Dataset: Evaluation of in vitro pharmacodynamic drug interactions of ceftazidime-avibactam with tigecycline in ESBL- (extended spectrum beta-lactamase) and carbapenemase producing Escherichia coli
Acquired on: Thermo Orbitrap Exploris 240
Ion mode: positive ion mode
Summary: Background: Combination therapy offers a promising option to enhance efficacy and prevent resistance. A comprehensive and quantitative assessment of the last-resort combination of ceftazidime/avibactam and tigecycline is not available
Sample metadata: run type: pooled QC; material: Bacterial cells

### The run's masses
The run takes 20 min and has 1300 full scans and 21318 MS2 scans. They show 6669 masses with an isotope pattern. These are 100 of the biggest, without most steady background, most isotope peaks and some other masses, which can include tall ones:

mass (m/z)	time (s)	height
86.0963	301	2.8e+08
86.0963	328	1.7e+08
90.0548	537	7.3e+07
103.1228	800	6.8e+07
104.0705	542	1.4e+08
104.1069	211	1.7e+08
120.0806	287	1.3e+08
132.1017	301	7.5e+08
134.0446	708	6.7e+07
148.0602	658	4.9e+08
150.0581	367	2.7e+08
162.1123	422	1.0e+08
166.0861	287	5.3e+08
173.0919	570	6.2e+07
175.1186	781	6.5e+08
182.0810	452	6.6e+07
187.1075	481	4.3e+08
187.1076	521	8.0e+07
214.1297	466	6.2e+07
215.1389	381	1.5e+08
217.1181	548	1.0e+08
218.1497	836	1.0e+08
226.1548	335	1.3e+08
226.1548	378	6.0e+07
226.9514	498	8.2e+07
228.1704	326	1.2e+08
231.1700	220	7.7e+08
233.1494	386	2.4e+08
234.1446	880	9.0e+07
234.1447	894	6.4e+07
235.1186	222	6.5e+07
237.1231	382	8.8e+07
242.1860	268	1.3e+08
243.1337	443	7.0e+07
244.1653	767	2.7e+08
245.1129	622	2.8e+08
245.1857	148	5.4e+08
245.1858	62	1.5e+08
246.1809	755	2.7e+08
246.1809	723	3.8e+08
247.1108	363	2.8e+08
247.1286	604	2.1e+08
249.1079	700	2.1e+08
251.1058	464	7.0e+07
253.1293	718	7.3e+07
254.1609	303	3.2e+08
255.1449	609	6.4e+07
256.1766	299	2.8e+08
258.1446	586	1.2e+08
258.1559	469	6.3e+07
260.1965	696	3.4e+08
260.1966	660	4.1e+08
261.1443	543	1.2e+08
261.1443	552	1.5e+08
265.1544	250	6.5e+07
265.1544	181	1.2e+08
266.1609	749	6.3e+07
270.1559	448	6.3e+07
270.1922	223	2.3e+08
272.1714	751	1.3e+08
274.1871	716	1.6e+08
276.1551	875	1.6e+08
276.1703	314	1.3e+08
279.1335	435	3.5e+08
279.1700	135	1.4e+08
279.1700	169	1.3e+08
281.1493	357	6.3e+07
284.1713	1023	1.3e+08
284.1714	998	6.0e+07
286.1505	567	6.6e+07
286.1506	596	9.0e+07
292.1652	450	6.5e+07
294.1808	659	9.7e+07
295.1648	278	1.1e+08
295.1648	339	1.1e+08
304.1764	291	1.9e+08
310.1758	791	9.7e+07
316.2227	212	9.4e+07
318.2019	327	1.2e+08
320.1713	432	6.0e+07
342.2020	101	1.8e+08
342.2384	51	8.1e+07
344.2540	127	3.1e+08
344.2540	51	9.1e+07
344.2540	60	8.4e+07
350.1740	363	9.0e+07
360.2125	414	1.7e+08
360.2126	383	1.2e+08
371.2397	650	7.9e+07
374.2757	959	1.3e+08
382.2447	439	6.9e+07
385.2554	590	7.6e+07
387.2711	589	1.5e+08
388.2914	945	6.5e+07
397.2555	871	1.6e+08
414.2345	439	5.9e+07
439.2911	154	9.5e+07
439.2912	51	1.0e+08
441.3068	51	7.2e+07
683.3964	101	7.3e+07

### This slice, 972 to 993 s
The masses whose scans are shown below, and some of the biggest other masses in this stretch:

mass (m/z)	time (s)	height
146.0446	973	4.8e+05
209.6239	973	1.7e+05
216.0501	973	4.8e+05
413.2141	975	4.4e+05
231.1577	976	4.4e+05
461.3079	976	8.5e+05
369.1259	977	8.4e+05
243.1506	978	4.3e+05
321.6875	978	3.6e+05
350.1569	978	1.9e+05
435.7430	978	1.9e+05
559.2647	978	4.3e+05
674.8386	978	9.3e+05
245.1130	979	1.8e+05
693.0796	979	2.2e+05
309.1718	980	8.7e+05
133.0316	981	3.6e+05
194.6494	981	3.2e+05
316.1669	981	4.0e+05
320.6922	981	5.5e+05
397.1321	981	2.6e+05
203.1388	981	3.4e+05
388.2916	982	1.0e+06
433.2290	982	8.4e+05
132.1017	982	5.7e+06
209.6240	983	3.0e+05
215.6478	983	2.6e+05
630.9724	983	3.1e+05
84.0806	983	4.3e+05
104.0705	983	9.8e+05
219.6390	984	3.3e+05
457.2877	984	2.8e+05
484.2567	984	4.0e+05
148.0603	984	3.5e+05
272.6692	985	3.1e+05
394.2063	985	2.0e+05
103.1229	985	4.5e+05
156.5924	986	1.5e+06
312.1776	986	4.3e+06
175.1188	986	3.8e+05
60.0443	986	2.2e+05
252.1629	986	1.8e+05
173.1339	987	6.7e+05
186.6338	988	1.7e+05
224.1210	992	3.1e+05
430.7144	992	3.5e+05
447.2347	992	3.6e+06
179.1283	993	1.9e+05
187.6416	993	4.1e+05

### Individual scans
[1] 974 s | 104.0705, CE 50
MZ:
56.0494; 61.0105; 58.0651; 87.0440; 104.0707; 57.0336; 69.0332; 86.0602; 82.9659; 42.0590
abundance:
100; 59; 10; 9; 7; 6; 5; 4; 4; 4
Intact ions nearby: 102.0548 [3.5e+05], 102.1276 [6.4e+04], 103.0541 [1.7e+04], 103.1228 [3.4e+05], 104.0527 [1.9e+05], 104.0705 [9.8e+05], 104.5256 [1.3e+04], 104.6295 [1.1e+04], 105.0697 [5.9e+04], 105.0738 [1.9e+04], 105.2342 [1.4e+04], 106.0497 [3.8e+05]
C4H10NO2+; most likely C4H9NO2 as [M+H]+. No structure assigned. Confidence 0.86.
Peak assignments: 104.0707 precursor | 87.0440 C4H7O2+ (loss of NH3) | 86.0602 C4H8NO+ (loss of H2O) | 69.0332 C4H5O+ (loss of H2O + NH3) | 58.0651 C3H8N+ (loss of CH2O2) | 57.0336 C3H5O+ (loss of CH5NO) | 56.0494 C3H6N+ (loss of CH4O2)
Ranked candidates for C4H9NO2 [M+H]+: (3-aminooxetan-3-yl)methanol, NC1(CO)COC1, p=0.11 | none of these, p=0.89

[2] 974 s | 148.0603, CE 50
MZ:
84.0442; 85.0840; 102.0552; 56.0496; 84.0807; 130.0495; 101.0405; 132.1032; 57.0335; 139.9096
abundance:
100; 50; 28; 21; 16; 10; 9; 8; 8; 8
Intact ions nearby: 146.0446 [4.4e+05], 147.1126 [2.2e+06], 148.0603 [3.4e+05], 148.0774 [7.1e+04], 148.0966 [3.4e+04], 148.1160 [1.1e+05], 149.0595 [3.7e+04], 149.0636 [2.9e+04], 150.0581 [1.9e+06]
Composition C5H10NO4+; not identified further. May be an in-source fragment. Confidence 1.00.
Peak assignments: 130.0495 C5H8NO3+ (loss of H2O) | 102.0552 C4H8NO2+ (loss of CH2O2) | 84.0442 C4H6NO+ (loss of CH2O2 + H2O) | 57.0335 C3H5O+ (loss of C2H5NO3) | 56.0496 C3H6N+ (loss of C2H4O4)

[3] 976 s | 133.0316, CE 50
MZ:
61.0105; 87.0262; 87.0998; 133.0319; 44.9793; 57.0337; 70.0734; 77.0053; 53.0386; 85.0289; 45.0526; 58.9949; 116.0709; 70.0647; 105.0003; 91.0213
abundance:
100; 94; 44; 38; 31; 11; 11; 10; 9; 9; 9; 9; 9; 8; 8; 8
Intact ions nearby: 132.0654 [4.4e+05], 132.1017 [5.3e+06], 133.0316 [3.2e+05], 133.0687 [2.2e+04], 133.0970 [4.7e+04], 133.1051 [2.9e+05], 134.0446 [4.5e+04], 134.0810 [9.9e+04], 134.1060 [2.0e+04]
Composition C5H9O2S+; not identified further. Confidence 0.94.
Peak assignments: 133.0319 precursor | 105.0003 C3H5O2S+ (loss of C2H4) | 91.0213 C3H7OS+ (loss of C2H2O) | 87.0262 C4H7S+ (loss of CH2O2) | 85.0289 C4H5O2+ (loss of CH4S) | 77.0053 C2H5OS+ (loss of C3H4O) | 61.0105 C2H5S+ (loss of C3H4O2) | 58.9949 C2H3S+ (loss of C3H6O2) | 57.0337 C3H5O+ (loss of C2H4OS) | 53.0386 C4H5+ (loss of CH4O2S) | 44.9793 CHS+ (loss of C4H8O2)
Ranked candidates for C5H8O2S [M+H]+: 3-methylsulfanyloxolan-2-one, CSC1CCOC1=O, p=0.07 | THTC, O=C(O)C1CCCS1, p=0.06 | none of these, p=0.87

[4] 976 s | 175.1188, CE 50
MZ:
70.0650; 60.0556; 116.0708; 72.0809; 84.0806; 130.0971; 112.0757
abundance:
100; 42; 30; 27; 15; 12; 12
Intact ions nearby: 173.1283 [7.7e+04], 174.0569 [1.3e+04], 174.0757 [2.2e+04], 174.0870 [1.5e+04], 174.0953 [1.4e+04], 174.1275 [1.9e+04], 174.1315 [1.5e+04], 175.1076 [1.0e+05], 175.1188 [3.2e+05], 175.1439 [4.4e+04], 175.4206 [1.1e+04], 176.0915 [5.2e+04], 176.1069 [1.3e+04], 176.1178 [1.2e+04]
Neutral formula C6H14N4O2 ([M+H]+); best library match Arginine, SMILES N=C(N)NCCCC(N)C(=O)O.
Peak assignments: 130.0971 C5H12N3O+ (loss of CH3NO) | 116.0708 C5H10NO2+ (loss of CH5N3) | 72.0809 C4H10N+ | 70.0650 C4H8N+

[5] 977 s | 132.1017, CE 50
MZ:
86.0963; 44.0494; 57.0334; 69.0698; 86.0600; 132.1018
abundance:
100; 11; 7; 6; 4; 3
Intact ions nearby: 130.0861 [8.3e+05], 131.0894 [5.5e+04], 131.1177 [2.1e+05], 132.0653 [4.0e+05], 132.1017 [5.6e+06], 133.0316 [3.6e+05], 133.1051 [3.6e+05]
Formula C6H13NO2, ion [M+H]+. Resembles Leucine (CC(C)CC(N)C(=O)O) but not peak for peak; possibly an isomer. Alternative with the same formula: Norleucine (CCCCC(N)C(=O)O).
Peak assignments: 132.1018 precursor | 86.0963 C5H12N+ (loss of CH2O2) | 69.0698 C5H9+ (loss of CH5NO2) | 44.0494 C2H6N+ (loss of C4H8O2)

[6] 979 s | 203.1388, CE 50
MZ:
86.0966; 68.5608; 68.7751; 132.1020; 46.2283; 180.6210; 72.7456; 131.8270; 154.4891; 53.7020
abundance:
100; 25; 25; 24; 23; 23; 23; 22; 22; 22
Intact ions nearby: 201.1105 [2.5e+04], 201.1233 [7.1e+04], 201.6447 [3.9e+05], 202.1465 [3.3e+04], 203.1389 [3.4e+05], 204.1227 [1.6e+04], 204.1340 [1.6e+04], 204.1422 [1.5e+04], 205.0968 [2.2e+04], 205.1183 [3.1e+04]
C9H19N2O3+; most likely C9H18N2O3 as [M+H]+. No structure assigned. Much of the strong signal is not assigned to this ion.

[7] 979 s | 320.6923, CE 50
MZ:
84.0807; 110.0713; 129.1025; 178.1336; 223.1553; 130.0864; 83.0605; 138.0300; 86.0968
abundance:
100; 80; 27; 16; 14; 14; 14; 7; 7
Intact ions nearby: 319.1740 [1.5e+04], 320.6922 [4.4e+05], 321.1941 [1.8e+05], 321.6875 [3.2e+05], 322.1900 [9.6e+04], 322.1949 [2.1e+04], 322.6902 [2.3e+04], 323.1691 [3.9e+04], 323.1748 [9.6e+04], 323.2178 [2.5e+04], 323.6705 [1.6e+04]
Fragments with one fitting formula: 110.0713 C5H8N3+, 86.0968 C5H12N+, 84.0807 C5H10N+, 83.0605 C4H7N2+. Often a marker: 110.0713 (histidine immonium), 84.0807 (lysine or pipecolate immonium); isomers are possible.

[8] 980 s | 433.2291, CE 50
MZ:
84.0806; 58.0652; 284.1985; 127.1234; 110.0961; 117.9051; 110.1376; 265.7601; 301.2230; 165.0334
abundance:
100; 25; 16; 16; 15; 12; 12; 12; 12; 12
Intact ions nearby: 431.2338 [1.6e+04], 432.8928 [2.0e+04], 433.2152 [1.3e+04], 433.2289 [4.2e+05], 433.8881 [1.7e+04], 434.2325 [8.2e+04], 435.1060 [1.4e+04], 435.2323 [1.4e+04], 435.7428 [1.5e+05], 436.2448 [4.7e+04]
Ranked ion formulas (unconfirmed): C18H33N4O8+ 0.48. Fragments with one fitting formula: 110.0961 C7H12N+, 84.0806 C5H10N+, 58.0652 C3H8N+. Often a marker: 84.0806 (lysine or pipecolate immonium); isomers are possible.

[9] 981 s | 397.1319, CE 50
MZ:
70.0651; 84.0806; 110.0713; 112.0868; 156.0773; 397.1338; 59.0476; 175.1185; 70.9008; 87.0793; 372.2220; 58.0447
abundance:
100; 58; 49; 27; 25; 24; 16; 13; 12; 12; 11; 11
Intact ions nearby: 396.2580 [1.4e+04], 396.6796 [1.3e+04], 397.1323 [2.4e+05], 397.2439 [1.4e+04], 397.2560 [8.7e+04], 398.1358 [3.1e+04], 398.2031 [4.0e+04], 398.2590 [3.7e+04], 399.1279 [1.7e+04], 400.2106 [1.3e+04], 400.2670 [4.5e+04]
Fragments with one fitting formula: 112.0868 C5H10N3+, 110.0713 C5H8N3+, 84.0806 C5H10N+, 70.0651 C4H8N+. Often a marker: 110.0713 (histidine immonium), 84.0806 (lysine or pipecolate immonium), 70.0651 (proline immonium); isomers are possible.

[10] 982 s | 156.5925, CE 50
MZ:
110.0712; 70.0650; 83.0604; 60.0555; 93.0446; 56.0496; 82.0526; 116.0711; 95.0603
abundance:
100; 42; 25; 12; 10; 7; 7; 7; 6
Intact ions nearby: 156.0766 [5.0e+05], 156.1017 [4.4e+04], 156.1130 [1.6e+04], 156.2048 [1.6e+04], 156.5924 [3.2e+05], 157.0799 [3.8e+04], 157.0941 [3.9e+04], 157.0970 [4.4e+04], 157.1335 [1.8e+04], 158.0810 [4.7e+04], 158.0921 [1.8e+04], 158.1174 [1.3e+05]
No annotation.

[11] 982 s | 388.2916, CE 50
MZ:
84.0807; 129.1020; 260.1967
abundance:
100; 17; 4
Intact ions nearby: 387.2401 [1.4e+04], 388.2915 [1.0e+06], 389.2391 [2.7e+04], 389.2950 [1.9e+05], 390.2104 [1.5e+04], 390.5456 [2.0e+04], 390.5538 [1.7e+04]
C18H38N5O4+; most likely C18H37N5O4 as [M+H]+. No structure assigned. Confidence 0.97.
Peak assignments: 129.1020 C6H13N2O+ | 84.0807 C5H10N+
Ranked candidates for C18H37N5O4 [M+H]+: lysylleucyllysine, CC(C)CC(NC(=O)C(N)CCCCN)C(=O)NC(CCCCN)C(=O)O, p=0.13 | leucyllysyllysine, CC(C)CC(N)C(=O)NC(CCCCN)C(=O)NC(CCCCN)C(=O)O, p=0.04 | lysylisoleucyllysine, CCC(C)C(NC(=O)C(N)CCCCN)C(=O)NC(CCCCN)C(=O)O, p=0.04 | none of these, p=0.79

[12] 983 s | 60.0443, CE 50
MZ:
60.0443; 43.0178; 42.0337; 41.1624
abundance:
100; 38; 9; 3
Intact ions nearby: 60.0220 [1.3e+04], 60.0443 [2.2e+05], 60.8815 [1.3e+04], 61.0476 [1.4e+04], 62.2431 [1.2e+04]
Likely Acetamide, CC(N)=O (C2H5NO, [M+H]+). Confidence 0.81.
Peak assignments: 60.0443 precursor | 43.0178 C2H3O+ (loss of NH3) | 42.0337 C2H4N+ (loss of H2O)
Ranked candidates for C2H5NO [M+H]+: Acetamide, CC(N)=O, p=0.81 | none of these, p=0.19

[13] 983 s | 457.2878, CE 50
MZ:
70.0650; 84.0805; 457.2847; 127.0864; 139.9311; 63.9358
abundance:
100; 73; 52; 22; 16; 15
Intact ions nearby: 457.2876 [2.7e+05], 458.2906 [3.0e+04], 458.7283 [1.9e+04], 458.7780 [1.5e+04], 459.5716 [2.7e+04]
Ranked ion formulas (unconfirmed): C27H41N2O2S+ 0.11. Fragments with one fitting formula: 127.0864 C6H11N2O+, 84.0805 C5H10N+, 70.0650 C4H8N+. Often a marker: 84.0805 (lysine or pipecolate immonium), 70.0650 (proline immonium); isomers are possible.

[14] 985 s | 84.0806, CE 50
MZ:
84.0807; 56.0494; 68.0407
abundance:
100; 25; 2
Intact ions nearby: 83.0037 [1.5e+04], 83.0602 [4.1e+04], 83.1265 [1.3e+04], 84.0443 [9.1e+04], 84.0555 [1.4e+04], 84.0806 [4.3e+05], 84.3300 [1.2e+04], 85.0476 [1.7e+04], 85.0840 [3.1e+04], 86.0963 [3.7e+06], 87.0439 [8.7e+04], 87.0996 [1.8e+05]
Composition C5H10N+; not identified further. May be an in-source fragment. Confidence 1.00.
Peak assignments: 84.0807 precursor | 56.0494 C3H6N+ (loss of C2H4)

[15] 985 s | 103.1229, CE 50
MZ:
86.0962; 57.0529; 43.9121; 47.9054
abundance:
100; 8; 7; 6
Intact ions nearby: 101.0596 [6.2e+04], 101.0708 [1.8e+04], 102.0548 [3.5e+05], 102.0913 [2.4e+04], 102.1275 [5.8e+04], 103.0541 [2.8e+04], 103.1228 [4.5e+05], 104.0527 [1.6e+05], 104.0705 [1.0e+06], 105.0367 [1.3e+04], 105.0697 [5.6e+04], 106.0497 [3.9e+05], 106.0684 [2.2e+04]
C5H15N2+; most likely C5H14N2 as [M+H]+. No structure assigned. Confidence 0.92.
Peak assignments: 86.0962 C5H12N+ (loss of NH3)
Ranked candidates for C5H14N2 [M+H]+: Cadaverine, NCCCCCN, p=0.34 | Dimethylaminopropylamine, CN(C)CCCN, p=0.05 | N-Isopropylethylenediamine, CC(C)NCCN, p=0.04 | none of these, p=0.57

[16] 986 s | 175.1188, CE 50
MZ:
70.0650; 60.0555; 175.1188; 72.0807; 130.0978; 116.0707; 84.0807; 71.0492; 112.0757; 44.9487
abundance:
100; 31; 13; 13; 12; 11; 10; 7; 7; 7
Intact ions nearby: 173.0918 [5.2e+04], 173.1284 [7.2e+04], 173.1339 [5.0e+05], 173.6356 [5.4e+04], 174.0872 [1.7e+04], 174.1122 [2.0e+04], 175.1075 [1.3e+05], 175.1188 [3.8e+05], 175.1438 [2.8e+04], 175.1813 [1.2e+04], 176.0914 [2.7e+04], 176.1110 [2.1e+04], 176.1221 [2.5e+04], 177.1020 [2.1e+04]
Level 2: Arginine | C6H14N4O2 | [M+H]+ | N=C(N)NCCCC(N)C(=O)O Regioisomers cannot be ruled out by MS2.
Peak assignments: 175.1188 precursor | 130.0978 C5H12N3O+ (loss of CH3NO) | 116.0707 C5H10NO2+ (loss of CH5N3) | 72.0807 C4H10N+ | 71.0492 C4H7O+ | 70.0650 C4H8N+

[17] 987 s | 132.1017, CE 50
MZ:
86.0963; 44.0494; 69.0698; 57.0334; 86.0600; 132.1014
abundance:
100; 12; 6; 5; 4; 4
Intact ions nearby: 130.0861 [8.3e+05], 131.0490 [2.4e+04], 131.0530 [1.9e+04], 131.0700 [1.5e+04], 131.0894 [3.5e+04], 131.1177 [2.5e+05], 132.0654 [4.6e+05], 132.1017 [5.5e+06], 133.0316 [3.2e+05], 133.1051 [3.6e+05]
Tentative: Leucine (C6H13NO2, [M+H]+), CC(C)CC(N)C(=O)O, or a close isomer. Alternative with the same formula: Norleucine (CCCCC(N)C(=O)O).
Peak assignments: 132.1014 precursor | 86.0963 C5H12N+ (loss of CH2O2) | 69.0698 C5H9+ (loss of CH5NO2) | 44.0494 C2H6N+ (loss of C4H8O2)

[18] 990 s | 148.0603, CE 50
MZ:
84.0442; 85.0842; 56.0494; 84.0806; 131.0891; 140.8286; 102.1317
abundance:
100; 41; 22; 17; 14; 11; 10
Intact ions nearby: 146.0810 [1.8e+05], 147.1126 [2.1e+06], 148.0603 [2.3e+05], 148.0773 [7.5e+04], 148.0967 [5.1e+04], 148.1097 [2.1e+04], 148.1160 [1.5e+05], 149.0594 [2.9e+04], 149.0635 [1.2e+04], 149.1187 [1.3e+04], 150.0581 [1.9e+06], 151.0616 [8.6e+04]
Composition C5H10NO4+; not identified further. May be an in-source fragment. Confidence 1.00.
Peak assignments: 84.0442 C4H6NO+ (loss of CH2O2 + H2O) | 56.0494 C3H6N+ (loss of C2H4O4)

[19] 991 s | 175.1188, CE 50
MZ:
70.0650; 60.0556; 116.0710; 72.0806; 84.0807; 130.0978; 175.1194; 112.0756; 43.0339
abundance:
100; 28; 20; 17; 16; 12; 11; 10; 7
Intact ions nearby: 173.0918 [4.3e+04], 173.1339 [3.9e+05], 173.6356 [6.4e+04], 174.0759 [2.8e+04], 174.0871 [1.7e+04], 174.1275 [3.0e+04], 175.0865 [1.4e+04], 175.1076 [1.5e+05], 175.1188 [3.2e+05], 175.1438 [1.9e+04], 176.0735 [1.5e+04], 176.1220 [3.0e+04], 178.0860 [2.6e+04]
[M+H]+, C6H14N4O2, N=C(N)NCCCC(N)C(=O)O, Arginine [level 2].
Peak assignments: 175.1194 precursor | 130.0978 C5H12N3O+ (loss of CH3NO) | 116.0710 C5H10NO2+ (loss of CH5N3) | 72.0806 C4H10N+ | 70.0650 C4H8N+

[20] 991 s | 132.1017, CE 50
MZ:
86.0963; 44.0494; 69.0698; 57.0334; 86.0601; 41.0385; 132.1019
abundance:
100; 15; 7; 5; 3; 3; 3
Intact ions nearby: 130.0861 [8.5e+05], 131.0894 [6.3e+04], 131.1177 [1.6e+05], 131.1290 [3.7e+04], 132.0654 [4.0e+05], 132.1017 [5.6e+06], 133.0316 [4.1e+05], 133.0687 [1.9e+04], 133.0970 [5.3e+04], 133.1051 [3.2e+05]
C6H13NO2, [M+H]+: Leucine or an isomer (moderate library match). CC(C)CC(N)C(=O)O Could also be Norleucine (CCCCC(N)C(=O)O).
Peak assignments: 132.1019 precursor | 86.0963 C5H12N+ (loss of CH2O2) | 69.0698 C5H9+ (loss of CH5NO2) | 44.0494 C2H6N+ (loss of C4H8O2) | 41.0385 C3H5+ (loss of C3H9NO2)

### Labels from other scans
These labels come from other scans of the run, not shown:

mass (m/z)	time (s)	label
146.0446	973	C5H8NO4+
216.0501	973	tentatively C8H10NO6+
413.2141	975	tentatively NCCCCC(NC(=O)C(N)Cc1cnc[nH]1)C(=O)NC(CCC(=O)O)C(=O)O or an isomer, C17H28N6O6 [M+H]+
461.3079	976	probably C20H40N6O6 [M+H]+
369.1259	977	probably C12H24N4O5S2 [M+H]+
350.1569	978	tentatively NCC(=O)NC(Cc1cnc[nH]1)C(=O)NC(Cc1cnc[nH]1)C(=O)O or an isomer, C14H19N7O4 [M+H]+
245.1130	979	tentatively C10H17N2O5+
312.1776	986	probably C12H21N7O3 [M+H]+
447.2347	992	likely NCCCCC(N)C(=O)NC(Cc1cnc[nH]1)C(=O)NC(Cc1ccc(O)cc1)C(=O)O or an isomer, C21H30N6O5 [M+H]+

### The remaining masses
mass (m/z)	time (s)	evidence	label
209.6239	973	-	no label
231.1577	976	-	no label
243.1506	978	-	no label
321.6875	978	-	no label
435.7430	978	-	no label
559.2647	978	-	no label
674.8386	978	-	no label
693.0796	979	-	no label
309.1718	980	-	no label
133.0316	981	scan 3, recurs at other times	C5H9O2S+ (perhaps background, or a peak's tail)
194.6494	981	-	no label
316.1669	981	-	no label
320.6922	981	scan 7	no label
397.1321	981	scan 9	no label
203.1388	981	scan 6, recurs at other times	probably C9H18N2O3 [M+H]+ (the spectrum may be mixed) (perhaps background, or a peak's tail)
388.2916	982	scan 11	probably C18H37N5O4 [M+H]+
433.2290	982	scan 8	no label
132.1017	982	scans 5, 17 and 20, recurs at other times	tentatively Leucine or an isomer, C6H13NO2 [M+H]+ (perhaps background, or a peak's tail)
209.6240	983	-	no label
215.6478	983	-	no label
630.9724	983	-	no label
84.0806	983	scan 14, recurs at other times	C5H10N+ (perhaps background, or a peak's tail)
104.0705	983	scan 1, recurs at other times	probably C4H9NO2 [M+H]+ (perhaps background, or a peak's tail)
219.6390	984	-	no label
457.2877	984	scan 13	no label
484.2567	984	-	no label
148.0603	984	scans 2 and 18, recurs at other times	C5H10NO4+ (perhaps background, or a peak's tail)
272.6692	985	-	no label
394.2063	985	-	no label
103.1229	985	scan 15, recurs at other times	probably C5H14N2 [M+H]+ (perhaps background, or a peak's tail)
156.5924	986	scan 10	no label
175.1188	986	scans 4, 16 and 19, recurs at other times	putatively Arginine, C6H14N4O2 [M+H]+ (perhaps background, or a peak's tail)
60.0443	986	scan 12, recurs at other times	likely Acetamide, C2H5NO [M+H]+ (perhaps background, or a peak's tail)
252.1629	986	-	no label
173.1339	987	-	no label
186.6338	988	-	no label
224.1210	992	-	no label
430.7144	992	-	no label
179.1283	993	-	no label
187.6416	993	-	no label